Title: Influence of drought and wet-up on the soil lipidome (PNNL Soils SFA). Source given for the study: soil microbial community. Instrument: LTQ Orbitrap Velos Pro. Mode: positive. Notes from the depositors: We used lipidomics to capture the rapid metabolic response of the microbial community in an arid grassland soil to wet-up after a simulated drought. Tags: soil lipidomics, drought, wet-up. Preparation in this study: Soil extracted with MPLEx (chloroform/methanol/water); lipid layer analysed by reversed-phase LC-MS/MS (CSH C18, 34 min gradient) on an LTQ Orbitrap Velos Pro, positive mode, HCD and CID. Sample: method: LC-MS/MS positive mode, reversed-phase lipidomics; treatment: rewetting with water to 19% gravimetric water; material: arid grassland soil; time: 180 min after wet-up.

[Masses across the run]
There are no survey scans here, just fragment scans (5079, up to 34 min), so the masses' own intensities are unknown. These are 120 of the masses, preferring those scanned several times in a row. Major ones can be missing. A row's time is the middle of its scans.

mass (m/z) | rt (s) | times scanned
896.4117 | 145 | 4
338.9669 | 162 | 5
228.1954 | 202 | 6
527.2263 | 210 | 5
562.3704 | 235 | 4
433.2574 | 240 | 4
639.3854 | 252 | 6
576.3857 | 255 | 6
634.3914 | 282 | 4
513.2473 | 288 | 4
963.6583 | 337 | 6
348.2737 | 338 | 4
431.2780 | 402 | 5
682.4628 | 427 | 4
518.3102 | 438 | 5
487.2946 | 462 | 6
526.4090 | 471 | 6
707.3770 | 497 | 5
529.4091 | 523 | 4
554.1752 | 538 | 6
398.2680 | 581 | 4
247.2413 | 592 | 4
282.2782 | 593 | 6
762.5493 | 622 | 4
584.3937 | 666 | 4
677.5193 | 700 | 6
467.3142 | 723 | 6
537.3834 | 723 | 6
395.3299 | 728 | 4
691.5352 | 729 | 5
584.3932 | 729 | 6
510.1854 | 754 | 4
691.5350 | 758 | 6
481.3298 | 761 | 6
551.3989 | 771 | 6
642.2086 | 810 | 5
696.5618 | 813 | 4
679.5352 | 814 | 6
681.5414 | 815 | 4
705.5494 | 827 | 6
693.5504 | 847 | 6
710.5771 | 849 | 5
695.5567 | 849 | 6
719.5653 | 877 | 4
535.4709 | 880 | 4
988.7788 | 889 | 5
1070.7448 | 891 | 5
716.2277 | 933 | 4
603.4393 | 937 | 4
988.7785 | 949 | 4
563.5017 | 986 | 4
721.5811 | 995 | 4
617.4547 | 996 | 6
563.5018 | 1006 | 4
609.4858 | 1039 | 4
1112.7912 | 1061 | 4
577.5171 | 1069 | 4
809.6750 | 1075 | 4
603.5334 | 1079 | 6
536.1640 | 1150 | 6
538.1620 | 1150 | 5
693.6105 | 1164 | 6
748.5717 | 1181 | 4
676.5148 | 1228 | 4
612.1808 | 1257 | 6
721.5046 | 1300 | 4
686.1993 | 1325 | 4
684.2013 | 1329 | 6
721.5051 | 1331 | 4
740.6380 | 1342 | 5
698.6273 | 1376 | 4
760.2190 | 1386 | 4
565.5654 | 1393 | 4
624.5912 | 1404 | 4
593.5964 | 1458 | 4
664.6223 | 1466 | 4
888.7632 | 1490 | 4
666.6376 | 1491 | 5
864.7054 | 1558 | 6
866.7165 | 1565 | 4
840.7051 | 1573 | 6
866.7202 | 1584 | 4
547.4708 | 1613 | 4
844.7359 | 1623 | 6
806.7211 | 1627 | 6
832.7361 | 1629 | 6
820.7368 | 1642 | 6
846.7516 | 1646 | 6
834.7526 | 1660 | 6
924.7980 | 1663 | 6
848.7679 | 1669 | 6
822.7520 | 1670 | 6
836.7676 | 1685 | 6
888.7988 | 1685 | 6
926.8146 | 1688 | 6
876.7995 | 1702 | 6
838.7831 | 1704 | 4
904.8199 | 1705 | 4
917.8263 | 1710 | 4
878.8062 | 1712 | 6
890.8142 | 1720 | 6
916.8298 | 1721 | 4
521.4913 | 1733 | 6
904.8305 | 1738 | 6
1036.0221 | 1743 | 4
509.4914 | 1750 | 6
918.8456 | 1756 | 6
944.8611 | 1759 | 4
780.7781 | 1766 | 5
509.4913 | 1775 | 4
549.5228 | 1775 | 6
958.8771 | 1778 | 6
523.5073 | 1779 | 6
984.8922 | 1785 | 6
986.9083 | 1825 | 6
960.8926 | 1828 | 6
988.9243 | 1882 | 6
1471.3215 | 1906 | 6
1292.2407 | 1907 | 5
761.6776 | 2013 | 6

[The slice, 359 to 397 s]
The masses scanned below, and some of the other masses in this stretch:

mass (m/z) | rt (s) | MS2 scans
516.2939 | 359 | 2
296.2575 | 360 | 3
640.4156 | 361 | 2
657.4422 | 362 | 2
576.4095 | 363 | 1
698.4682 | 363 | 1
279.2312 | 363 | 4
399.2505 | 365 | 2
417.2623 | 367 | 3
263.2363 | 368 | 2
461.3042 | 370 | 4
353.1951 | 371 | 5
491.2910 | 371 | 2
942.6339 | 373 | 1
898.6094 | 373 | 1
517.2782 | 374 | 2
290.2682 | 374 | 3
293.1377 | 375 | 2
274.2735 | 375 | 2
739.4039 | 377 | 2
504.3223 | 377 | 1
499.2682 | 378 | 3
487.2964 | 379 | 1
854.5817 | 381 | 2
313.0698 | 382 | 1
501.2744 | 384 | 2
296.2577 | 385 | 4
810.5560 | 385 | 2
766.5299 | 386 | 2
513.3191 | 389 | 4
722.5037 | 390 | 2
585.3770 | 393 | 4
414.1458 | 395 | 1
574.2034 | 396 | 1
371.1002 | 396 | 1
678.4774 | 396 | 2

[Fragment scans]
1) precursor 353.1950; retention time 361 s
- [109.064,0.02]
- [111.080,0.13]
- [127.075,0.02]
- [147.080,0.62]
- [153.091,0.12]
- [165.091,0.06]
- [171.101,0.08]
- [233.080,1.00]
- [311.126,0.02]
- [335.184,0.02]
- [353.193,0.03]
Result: Likely formula C19H28O6 ([M+H]+, ion C19H29O6+).

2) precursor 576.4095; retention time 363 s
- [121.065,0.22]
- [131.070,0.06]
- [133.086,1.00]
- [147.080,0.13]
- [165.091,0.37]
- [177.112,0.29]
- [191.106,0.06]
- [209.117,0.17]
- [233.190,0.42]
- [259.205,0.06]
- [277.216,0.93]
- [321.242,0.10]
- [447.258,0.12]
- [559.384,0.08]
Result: Tentatively Anapoe-X-114, CC(C)(C)CC(C)(C)c1ccc(OCCOCCOCCOCCOCCOCCOCCOCCO)cc1 (C30H54O9, [M+NH4]+). Confidence 0.61. Likely class: Benzene and substituted derivatives.
Peak assignments:
- 121.065 = C8H9O+
- 131.070 = C6H11O3+
- 133.086 = C6H13O3+
- 147.080 = C10H11O+
- 165.091 = C10H13O2+
- 177.112 = C8H17O4+
- 191.106 = C12H15O2+
- 209.117 = C12H17O3+
- 233.190 = C16H25O+
- 259.205 = C18H27O+
- 277.216 = C18H29O2+
- 447.258 = C22H39O9+ (C8H19N lost)
- 559.384 = C30H55O9+ (NH3 lost)
Ranked candidates for C30H54O9 [M+NH4]+:
- Anapoe-X-114, CC(C)(C)CC(C)(C)c1ccc(OCCOCCOCCOCCOCCOCCOCCOCCO)cc1 (0.61)
- not listed (0.39)

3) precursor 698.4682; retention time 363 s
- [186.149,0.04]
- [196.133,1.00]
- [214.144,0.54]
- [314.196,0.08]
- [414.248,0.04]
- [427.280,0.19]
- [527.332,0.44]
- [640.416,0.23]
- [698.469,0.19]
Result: Formula: undetermined. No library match.

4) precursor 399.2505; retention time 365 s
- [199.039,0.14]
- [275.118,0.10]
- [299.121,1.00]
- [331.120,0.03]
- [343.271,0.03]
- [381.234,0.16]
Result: Best ion formula, uncertain: C18H40O7P+. This scan alone may not settle the call. Much of the strong signal is not assigned to this ion.

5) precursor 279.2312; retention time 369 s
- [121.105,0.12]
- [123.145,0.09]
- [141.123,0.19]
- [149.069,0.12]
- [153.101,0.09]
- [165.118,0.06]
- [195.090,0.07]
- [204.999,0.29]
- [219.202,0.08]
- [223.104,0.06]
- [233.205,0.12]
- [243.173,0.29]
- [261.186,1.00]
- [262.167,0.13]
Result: The ion is C18H31O2+. This scan alone may not settle the call. Much of the strong signal is not assigned to this ion.

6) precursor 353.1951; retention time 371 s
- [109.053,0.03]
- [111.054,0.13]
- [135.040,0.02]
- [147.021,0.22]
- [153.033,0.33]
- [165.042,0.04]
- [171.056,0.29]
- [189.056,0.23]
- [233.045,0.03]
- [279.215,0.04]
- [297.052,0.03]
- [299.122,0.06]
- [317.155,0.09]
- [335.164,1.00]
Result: The ion is C19H29O6+. This scan alone may not settle the call. Much of the strong signal is not assigned to this ion.

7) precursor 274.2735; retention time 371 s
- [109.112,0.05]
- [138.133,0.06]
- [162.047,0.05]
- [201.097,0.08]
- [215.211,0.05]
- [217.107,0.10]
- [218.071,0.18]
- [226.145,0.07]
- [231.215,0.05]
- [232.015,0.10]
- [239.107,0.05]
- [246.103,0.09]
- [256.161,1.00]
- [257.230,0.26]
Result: Best ion formula, uncertain: C16H36NO2+. Much of the strong signal is not assigned to this ion.

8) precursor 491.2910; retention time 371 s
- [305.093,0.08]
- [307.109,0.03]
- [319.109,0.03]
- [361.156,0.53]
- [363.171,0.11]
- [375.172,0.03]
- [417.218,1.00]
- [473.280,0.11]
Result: Losses from the precursor: H2O to 473.280. Tentative formulas, best first: C28H44O5P+, score 0.57. If right, neutral C28H43O5P, [M+H]+. Assuming C28H44O5P+: assigned ions: 473.280 C28H42O4P+, 417.218 C24H34O4P+, 363.171 C20H28O4P+, 361.156 C20H26O4P+, 305.093 C16H18O4P+. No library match.

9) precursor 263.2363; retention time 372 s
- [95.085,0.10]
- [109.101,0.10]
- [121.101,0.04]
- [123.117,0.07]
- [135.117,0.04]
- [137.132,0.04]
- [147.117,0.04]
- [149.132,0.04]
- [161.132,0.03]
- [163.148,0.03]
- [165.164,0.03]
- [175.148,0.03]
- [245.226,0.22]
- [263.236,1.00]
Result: Probably FA 18:2, C18H32O2, as [M+H-H2O]+. Confidence 0.72.
Peak assignments:
- 95.085 = C7H11+ (C11H20O lost)
- 109.101 = C8H13+ (C10H18O lost)
- 121.101 = C9H13+ (C9H18O lost)
- 123.117 = C9H15+ (C9H16O lost)
- 135.117 = C10H15+ (C8H16O lost)
- 137.132 = C10H17+ (C8H14O lost)
- 147.117 = C11H15+ (C7H16O lost)
- 149.132 = C11H17+ (C7H14O lost)
- 161.132 = C12H17+ (C6H14O lost)
- 163.148 = C12H19+ (C6H12O lost)
- 165.164 = C12H21+ (C6H10O lost)
- 175.148 = C13H19+ (C5H12O lost)
- 245.226 = C18H29+ (H2O lost)
- 263.236 = precursor

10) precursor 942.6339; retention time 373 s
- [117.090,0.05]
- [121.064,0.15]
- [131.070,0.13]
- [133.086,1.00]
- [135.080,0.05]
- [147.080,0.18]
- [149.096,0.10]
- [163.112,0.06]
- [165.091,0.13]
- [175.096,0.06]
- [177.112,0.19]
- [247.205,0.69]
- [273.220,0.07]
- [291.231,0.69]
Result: Tentatively CCCCCCCCCc1ccc(OCCOCCOCCOCCOCCOCCOCCOCCOCCOCCOCCOCCOCCOCCOCCOCCO)cc1 or a related isomer (C47H88O17, [M+NH4]+). Confidence 0.51.
Peak assignments:
- 117.090 = C6H13O2+
- 121.064 = C8H9O+
- 131.070 = C6H11O3+
- 133.086 = C6H13O3+
- 135.080 = C9H11O+
- 147.080 = C10H11O+
- 149.096 = C10H13O+
- 163.112 = C11H15O+
- 165.091 = C10H13O2+
- 175.096 = C8H15O4+
- 177.112 = C8H17O4+
- 247.205 = C17H27O+
- 273.220 = C19H29O+
- 291.231 = C19H31O2+
Ranked candidates for C47H88O17 [M+NH4]+:
- CCCCCCCCCc1ccc(OCCOCCOCCOCCOCCOCCOCCOCCOCCOCCOCCOCCOCCOCCOCCOCCO)cc1 (0.19)
- CCCCCC(C)(CC)c1ccc(OCCOCCOCCOCCOCCOCCOCCOCCOCCOCCOCCOCCOCCOCCOCCOCCO)cc1 (0.05)
- CCCCCCC(C)(C)c1ccc(OCCOCCOCCOCCOCCOCCOCCOCCOCCOCCOCCOCCOCCOCCOCCOCCO)cc1 (0.04)
- CCCC(C)(CC(C)C)c1ccc(OCCOCCOCCOCCOCCOCCOCCOCCOCCOCCOCCOCCOCCOCCOCCOCCO)cc1 (0.03)
- not listed (0.69)

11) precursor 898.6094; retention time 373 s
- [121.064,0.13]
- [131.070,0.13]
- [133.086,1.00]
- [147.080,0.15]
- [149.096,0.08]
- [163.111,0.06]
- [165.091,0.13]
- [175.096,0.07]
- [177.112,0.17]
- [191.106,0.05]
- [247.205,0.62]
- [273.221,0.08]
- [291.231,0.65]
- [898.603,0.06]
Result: Tentatively CCCCCCCCCc1ccc(OCCOCCOCCOCCOCCOCCOCCOCCOCCOCCOCCOCCOCCOCCOCCO)cc1 or a related isomer (C45H84O16, [M+NH4]+). Confidence 0.52.
Peak assignments:
- 121.064 = C8H9O+
- 131.070 = C6H11O3+
- 133.086 = C6H13O3+
- 147.080 = C10H11O+
- 149.096 = C10H13O+
- 163.111 = C11H15O+
- 165.091 = C10H13O2+
- 175.096 = C8H15O4+
- 177.112 = C8H17O4+
- 191.106 = C12H15O2+
- 247.205 = C17H27O+
- 273.221 = C19H29O+
- 291.231 = C19H31O2+
- 898.603 = precursor
Ranked candidates for C45H84O16 [M+NH4]+:
- CCCCCCCCCc1ccc(OCCOCCOCCOCCOCCOCCOCCOCCOCCOCCOCCOCCOCCOCCOCCO)cc1 (0.25)
- CCCCCC(C)(CC)c1ccc(OCCOCCOCCOCCOCCOCCOCCOCCOCCOCCOCCOCCOCCOCCOCCO)cc1 (0.04)
- not listed (0.71)

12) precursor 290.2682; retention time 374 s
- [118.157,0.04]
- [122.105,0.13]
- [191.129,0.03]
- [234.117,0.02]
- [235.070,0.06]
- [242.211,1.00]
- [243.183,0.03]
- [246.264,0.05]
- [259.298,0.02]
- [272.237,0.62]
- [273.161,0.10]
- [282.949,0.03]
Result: Best ion formula, uncertain: C16H36NO3+. Confidence 0.84.
Peak assignments:
- 242.211 = C14H28NO2+
Ranked candidates for C16H32O3 [M+NH4]+:
- hydroxyhexadecanoate, CCCCCCCCCCCCCCC(O)C(=O)O (0.07)
- 16-hydroxypalmitic acid, O=C(O)CCCCCCCCCCCCCCCO (0.06)
- not listed (0.87)

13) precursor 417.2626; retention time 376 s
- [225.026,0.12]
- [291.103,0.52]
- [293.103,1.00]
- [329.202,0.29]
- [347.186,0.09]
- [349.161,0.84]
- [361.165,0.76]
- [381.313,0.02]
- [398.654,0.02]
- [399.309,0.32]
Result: The ion is C25H37O5+. This scan alone may not settle the call. Much of the strong signal is not assigned to this ion.

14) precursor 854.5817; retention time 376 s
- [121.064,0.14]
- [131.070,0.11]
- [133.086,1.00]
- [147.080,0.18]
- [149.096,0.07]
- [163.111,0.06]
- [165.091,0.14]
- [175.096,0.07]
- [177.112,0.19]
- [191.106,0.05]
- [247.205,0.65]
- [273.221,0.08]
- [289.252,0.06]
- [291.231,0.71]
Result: Tentatively CCCCCCCCCc1ccc(OCCOCCOCCOCCOCCOCCOCCOCCOCCOCCOCCOCCOCCOCCO)cc1 or a related isomer (C43H80O15, [M+NH4]+). Confidence 0.52. Likely class: Phenol ethers.
Peak assignments:
- 121.064 = C8H9O+
- 131.070 = C6H11O3+
- 133.086 = C6H13O3+
- 147.080 = C10H11O+
- 149.096 = C10H13O+
- 163.111 = C11H15O+
- 165.091 = C10H13O2+
- 175.096 = C8H15O4+
- 177.112 = C8H17O4+
- 191.106 = C12H15O2+
- 247.205 = C17H27O+
- 273.221 = C19H29O+
- 289.252 = C20H33O+
- 291.231 = C19H31O2+
Ranked candidates for C43H80O15 [M+NH4]+:
- CCCCCCCCCc1ccc(OCCOCCOCCOCCOCCOCCOCCOCCOCCOCCOCCOCCOCCOCCO)cc1 (0.23)
- CCC(C)CCC(CC)c1ccc(OCCOCCOCCOCCOCCOCCOCCOCCOCCOCCOCCOCCOCCOCCO)cc1 (0.04)
- CCCCCCC(C)(C)c1ccc(OCCOCCOCCOCCOCCOCCOCCOCCOCCOCCOCCOCCOCCOCCO)cc1 (0.03)
- not listed (0.70)

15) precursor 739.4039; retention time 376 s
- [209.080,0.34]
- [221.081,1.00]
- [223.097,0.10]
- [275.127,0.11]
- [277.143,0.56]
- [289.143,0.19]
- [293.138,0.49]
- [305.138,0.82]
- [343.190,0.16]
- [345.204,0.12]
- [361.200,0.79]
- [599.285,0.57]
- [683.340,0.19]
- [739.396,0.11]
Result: Losses from the precursor: C4H8 to 683.340. Tentative formulas, best first: C42H59O11+, score 0.63. If right, neutral C42H58O11, [M+H]+. Assuming C42H59O11+: assigned ions: 683.340 C38H51O11+, 599.285 C33H43O10+, 361.200 C21H29O5+, 345.204 C21H29O4+, 343.190 C21H27O4+, 305.138 C17H21O5+, 293.138 C16H21O5+, 289.143 C17H21O4+, 277.143 C16H21O4+, 275.127 C16H19O4+, 223.097 C12H15O4+, 221.081 C12H13O4+, 209.080 C11H13O4+. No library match.

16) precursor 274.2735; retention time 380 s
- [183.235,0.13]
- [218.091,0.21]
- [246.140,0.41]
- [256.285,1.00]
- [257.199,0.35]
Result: The ion is C16H36NO2+. Much of the strong signal is not assigned to this ion.

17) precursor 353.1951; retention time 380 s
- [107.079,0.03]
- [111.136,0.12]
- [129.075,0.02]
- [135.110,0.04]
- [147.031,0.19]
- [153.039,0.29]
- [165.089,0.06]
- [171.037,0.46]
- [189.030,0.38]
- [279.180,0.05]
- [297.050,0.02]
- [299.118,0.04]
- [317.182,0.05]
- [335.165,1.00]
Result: The ion is C19H29O6+. This scan alone may not settle the call. Much of the strong signal is not assigned to this ion.

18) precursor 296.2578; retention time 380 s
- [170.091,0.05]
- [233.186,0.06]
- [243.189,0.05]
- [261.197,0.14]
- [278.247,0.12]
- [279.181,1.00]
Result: The ion is C18H34NO2+. This scan alone may not settle the call. Much of the strong signal is not assigned to this ion.

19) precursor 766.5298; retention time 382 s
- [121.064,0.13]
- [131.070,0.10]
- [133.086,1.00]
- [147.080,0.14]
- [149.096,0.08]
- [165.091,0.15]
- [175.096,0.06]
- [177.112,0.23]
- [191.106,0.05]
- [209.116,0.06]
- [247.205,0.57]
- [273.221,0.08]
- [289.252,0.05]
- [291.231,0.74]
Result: Tentatively CCCCCCCCCc1ccc(OCCOCCOCCOCCOCCOCCOCCOCCOCCOCCOCCOCCO)cc1 or a related isomer (C39H72O13, [M+NH4]+). Confidence 0.53. Likely class: Phenol ethers.
Peak assignments:
- 121.064 = C8H9O+
- 131.070 = C6H11O3+
- 133.086 = C6H13O3+
- 147.080 = C10H11O+
- 149.096 = C10H13O+
- 165.091 = C10H13O2+
- 175.096 = C8H15O4+
- 177.112 = C8H17O4+
- 191.106 = C12H15O2+
- 209.116 = C12H17O3+
- 247.205 = C17H27O+
- 273.221 = C19H29O+
- 289.252 = C20H33O+
- 291.231 = C19H31O2+
Ranked candidates for C39H72O13 [M+NH4]+:
- CCCCCCCCCc1ccc(OCCOCCOCCOCCOCCOCCOCCOCCOCCOCCOCCOCCO)cc1 (0.36)
- CCC(C)CCC(CC)c1ccc(OCCOCCOCCOCCOCCOCCOCCOCCOCCOCCOCCOCCO)cc1 (0.04)
- CCCCCCC(C)(C)c1ccc(OCCOCCOCCOCCOCCOCCOCCOCCOCCOCCOCCOCCO)cc1 (0.03)
- not listed (0.57)

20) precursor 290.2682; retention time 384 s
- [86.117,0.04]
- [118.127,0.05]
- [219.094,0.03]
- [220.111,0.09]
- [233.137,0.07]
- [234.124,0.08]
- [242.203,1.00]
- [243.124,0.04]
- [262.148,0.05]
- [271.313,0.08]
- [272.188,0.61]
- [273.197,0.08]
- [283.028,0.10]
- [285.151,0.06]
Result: Best ion formula, uncertain: C16H36NO3+. Much of the strong signal is not assigned to this ion.

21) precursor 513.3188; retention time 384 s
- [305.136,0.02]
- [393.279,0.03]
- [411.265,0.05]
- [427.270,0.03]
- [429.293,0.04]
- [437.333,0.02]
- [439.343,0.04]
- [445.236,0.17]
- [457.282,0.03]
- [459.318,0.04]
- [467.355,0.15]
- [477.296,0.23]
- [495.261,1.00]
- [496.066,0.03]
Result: The ion is C31H45O6+. This scan alone may not settle the call. Much of the strong signal is not assigned to this ion.

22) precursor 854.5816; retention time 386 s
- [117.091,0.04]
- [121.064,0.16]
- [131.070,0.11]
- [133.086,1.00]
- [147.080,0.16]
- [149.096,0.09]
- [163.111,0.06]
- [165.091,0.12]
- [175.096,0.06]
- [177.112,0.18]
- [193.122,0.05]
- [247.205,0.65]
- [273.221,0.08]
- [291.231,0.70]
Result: Tentatively CCCCCCCCCc1ccc(OCCOCCOCCOCCOCCOCCOCCOCCOCCOCCOCCOCCOCCOCCO)cc1 or a related isomer (C43H80O15, [M+NH4]+). Confidence 0.52. Likely class: Phenol ethers.
Peak assignments:
- 117.091 = C6H13O2+
- 121.064 = C8H9O+
- 131.070 = C6H11O3+
- 133.086 = C6H13O3+
- 147.080 = C10H11O+
- 149.096 = C10H13O+
- 163.111 = C11H15O+
- 165.091 = C10H13O2+
- 175.096 = C8H15O4+
- 177.112 = C8H17O4+
- 193.122 = C12H17O2+
- 247.205 = C17H27O+
- 273.221 = C19H29O+
- 291.231 = C19H31O2+
Ranked candidates for C43H80O15 [M+NH4]+:
- CCCCCCCCCc1ccc(OCCOCCOCCOCCOCCOCCOCCOCCOCCOCCOCCOCCOCCOCCO)cc1 (0.23)
- CCC(C)CCC(CC)c1ccc(OCCOCCOCCOCCOCCOCCOCCOCCOCCOCCOCCOCCOCCOCCO)cc1 (0.04)
- CCCCCCC(C)(C)c1ccc(OCCOCCOCCOCCOCCOCCOCCOCCOCCOCCOCCOCCOCCOCCO)cc1 (0.03)
- not listed (0.70)

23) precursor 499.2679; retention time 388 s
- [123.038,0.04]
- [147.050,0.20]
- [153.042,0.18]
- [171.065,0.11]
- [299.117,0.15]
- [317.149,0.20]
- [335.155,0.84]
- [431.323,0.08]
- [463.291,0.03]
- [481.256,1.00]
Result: Best ion formula, uncertain: C29H39O7+. This scan alone may not settle the call. Much of the strong signal is not assigned to this ion.

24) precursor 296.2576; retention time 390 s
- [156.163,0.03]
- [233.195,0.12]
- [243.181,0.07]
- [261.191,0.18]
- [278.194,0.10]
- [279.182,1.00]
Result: The ion is C18H34NO2+. This scan alone may not settle the call. Much of the strong signal is not assigned to this ion.

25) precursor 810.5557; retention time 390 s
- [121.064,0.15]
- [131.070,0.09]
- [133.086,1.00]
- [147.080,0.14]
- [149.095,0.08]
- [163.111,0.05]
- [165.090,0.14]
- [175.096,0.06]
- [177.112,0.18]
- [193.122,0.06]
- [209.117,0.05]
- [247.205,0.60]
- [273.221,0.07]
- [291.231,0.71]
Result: Tentatively CCCCCCCCCc1ccc(OCCOCCOCCOCCOCCOCCOCCOCCOCCOCCOCCOCCOCCO)cc1 or a related isomer (C41H76O14, [M+NH4]+). Confidence 0.53. Likely class: Phenol ethers.
Peak assignments:
- 121.064 = C8H9O+
- 131.070 = C6H11O3+
- 133.086 = C6H13O3+
- 147.080 = C10H11O+
- 149.095 = C10H13O+
- 163.111 = C11H15O+
- 165.090 = C10H13O2+
- 175.096 = C8H15O4+
- 177.112 = C8H17O4+
- 193.122 = C12H17O2+
- 209.117 = C12H17O3+
- 247.205 = C17H27O+
- 273.221 = C19H29O+
- 291.231 = C19H31O2+
Ranked candidates for C41H76O14 [M+NH4]+:
- CCCCCCCCCc1ccc(OCCOCCOCCOCCOCCOCCOCCOCCOCCOCCOCCOCCOCCO)cc1 (0.38)
- CCC(C)CCC(CC)c1ccc(OCCOCCOCCOCCOCCOCCOCCOCCOCCOCCOCCOCCOCCO)cc1 (0.06)
- CCCCCCC(C)(C)c1ccc(OCCOCCOCCOCCOCCOCCOCCOCCOCCOCCOCCOCCOCCO)cc1 (0.05)
- CCCCCC(C)(CC)c1ccc(OCCOCCOCCOCCOCCOCCOCCOCCOCCOCCOCCOCCOCCO)cc1 (0.04)
- not listed (0.47)

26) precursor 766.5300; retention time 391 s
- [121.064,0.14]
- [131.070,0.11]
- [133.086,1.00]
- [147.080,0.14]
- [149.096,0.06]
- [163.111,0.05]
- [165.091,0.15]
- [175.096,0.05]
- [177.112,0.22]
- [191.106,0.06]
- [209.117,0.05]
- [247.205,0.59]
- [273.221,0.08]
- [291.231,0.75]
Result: Tentatively CCCCCCCCCc1ccc(OCCOCCOCCOCCOCCOCCOCCOCCOCCOCCOCCOCCO)cc1 or a related isomer (C39H72O13, [M+NH4]+). Confidence 0.53. Likely class: Phenol ethers.
Peak assignments:
- 121.064 = C8H9O+
- 131.070 = C6H11O3+
- 133.086 = C6H13O3+
- 147.080 = C10H11O+
- 149.096 = C10H13O+
- 163.111 = C11H15O+
- 165.091 = C10H13O2+
- 175.096 = C8H15O4+
- 177.112 = C8H17O4+
- 191.106 = C12H15O2+
- 209.117 = C12H17O3+
- 247.205 = C17H27O+
- 273.221 = C19H29O+
- 291.231 = C19H31O2+
Ranked candidates for C39H72O13 [M+NH4]+:
- CCCCCCCCCc1ccc(OCCOCCOCCOCCOCCOCCOCCOCCOCCOCCOCCOCCO)cc1 (0.36)
- CCC(C)CCC(CC)c1ccc(OCCOCCOCCOCCOCCOCCOCCOCCOCCOCCOCCOCCO)cc1 (0.04)
- CCCCCCC(C)(C)c1ccc(OCCOCCOCCOCCOCCOCCOCCOCCOCCOCCOCCOCCO)cc1 (0.03)
- not listed (0.57)

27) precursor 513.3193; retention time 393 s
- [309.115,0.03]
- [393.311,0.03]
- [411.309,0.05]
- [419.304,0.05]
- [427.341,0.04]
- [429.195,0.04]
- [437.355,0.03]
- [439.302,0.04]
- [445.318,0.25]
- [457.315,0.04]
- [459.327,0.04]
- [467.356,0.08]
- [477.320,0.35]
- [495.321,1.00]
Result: The ion is C31H45O6+. This scan alone may not settle the call. Much of the strong signal is not assigned to this ion.

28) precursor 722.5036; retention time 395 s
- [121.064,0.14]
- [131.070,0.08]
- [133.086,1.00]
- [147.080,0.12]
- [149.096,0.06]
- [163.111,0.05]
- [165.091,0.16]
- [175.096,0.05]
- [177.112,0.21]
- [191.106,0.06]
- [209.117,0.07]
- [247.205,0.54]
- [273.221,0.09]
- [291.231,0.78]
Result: Tentatively CCCCCCCCCc1ccc(OCCOCCOCCOCCOCCOCCOCCOCCOCCOCCOCCO)cc1 or a related isomer (C37H68O12, [M+NH4]+). Confidence 0.53. Likely class: Phenol ethers.
Peak assignments:
- 121.064 = C8H9O+
- 131.070 = C6H11O3+
- 133.086 = C6H13O3+
- 147.080 = C10H11O+
- 149.096 = C10H13O+
- 163.111 = C11H15O+
- 165.091 = C10H13O2+
- 175.096 = C8H15O4+
- 177.112 = C8H17O4+
- 191.106 = C12H15O2+
- 209.117 = C12H17O3+
- 247.205 = C17H27O+
- 273.221 = C19H29O+
- 291.231 = C19H31O2+
Ranked candidates for C37H68O12 [M+NH4]+:
- CCCCCCCCCc1ccc(OCCOCCOCCOCCOCCOCCOCCOCCOCCOCCOCCO)cc1 (0.39)
- CCCCCCC(C)(C)c1ccc(OCCOCCOCCOCCOCCOCCOCCOCCOCCOCCOCCO)cc1 (0.05)
- CCC(C)CCC(CC)c1ccc(OCCOCCOCCOCCOCCOCCOCCOCCOCCOCCOCCO)cc1 (0.05)
- CCCCCC(C)(CC)c1ccc(OCCOCCOCCOCCOCCOCCOCCOCCOCCOCCOCCO)cc1 (0.04)
- not listed (0.47)

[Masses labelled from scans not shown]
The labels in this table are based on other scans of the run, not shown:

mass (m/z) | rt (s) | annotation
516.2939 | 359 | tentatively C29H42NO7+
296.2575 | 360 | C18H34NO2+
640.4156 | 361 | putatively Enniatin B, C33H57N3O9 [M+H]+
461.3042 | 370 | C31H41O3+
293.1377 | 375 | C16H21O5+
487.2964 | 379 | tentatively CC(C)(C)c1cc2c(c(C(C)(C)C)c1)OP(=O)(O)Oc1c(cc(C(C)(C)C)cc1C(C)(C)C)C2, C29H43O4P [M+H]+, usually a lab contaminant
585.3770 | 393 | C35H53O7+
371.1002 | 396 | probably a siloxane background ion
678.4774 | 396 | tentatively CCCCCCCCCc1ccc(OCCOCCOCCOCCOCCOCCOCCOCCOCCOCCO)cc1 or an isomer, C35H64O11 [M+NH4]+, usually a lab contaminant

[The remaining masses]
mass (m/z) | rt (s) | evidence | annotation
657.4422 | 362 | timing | probably [M+NH4]+ of the molecule that gives 640.4156 (putatively Enniatin B)
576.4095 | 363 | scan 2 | tentatively Anapoe-X-114, C30H54O9 [M+NH4]+, usually a lab contaminant
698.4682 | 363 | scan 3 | unknown
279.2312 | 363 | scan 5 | probably C18H31O2+ (the spectrum may be mixed)
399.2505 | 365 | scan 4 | tentatively C18H40O7P+ (the spectrum may be mixed)
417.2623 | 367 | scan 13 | probably C25H37O5+ (the spectrum may be mixed)
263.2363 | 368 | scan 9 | likely FA 18:2, C18H32O2 [M+H-H2O]+
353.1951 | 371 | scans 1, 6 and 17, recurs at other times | probably C19H28O6 [M+H]+ (perhaps background, or a peak's tail)
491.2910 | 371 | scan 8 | unknown
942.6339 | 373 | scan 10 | tentatively CCCCCCCCCc1ccc(OCCOCCOCCOCCOCCOCCOCCOCCOCCOCCOCCOCCOCCOCCOCCOCCO)cc1 or an isomer, C47H88O17 [M+NH4]+, usually a lab contaminant
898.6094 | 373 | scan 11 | tentatively CCCCCCCCCc1ccc(OCCOCCOCCOCCOCCOCCOCCOCCOCCOCCOCCOCCOCCOCCOCCO)cc1 or an isomer, C45H84O16 [M+NH4]+, usually a lab contaminant
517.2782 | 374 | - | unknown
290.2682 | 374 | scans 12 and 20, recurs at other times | tentatively C16H36NO3+ (perhaps background, or a peak's tail)
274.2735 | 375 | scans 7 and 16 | tentatively C16H36NO2+ (the spectrum may be mixed)
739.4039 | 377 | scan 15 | unknown
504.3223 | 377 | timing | probably [M+NH4]+ of the molecule that gives 487.2964 (C29H43O4P), usually a lab contaminant
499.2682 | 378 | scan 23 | tentatively C29H39O7+ (the spectrum may be mixed)
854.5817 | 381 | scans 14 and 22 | tentatively CCCCCCCCCc1ccc(OCCOCCOCCOCCOCCOCCOCCOCCOCCOCCOCCOCCOCCOCCO)cc1 or an isomer, C43H80O15 [M+NH4]+, usually a lab contaminant
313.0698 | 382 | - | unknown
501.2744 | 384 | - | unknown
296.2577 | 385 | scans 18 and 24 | probably C18H34NO2+ (the spectrum may be mixed)
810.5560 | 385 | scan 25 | tentatively CCCCCCCCCc1ccc(OCCOCCOCCOCCOCCOCCOCCOCCOCCOCCOCCOCCOCCO)cc1 or an isomer, C41H76O14 [M+NH4]+, usually a lab contaminant
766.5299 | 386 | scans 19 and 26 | tentatively CCCCCCCCCc1ccc(OCCOCCOCCOCCOCCOCCOCCOCCOCCOCCOCCOCCO)cc1 or an isomer, C39H72O13 [M+NH4]+, usually a lab contaminant
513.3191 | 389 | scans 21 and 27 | probably C31H45O6+ (the spectrum may be mixed)
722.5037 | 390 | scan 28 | tentatively CCCCCCCCCc1ccc(OCCOCCOCCOCCOCCOCCOCCOCCOCCOCCOCCO)cc1 or an isomer, C37H68O12 [M+NH4]+, usually a lab contaminant
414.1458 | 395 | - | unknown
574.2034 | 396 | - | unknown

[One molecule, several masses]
- At 361 s, 2 masses probably come from one molecule, putatively Enniatin B (C33H57N3O9): 640.4156 [M+H]+ and 657.4422 [M+NH4]+.
- At 379 s, 2 masses probably come from one molecule, tentatively CC(C)(C)c1cc2c(c(C(C)(C)C)c1)OP(=O)(O)Oc1c(cc(C(C)(C)C)cc1C(C)(C)C)C2 (C29H43O4P), usually a lab contaminant: 487.2964 [M+H]+ and 504.3223 [M+NH4]+.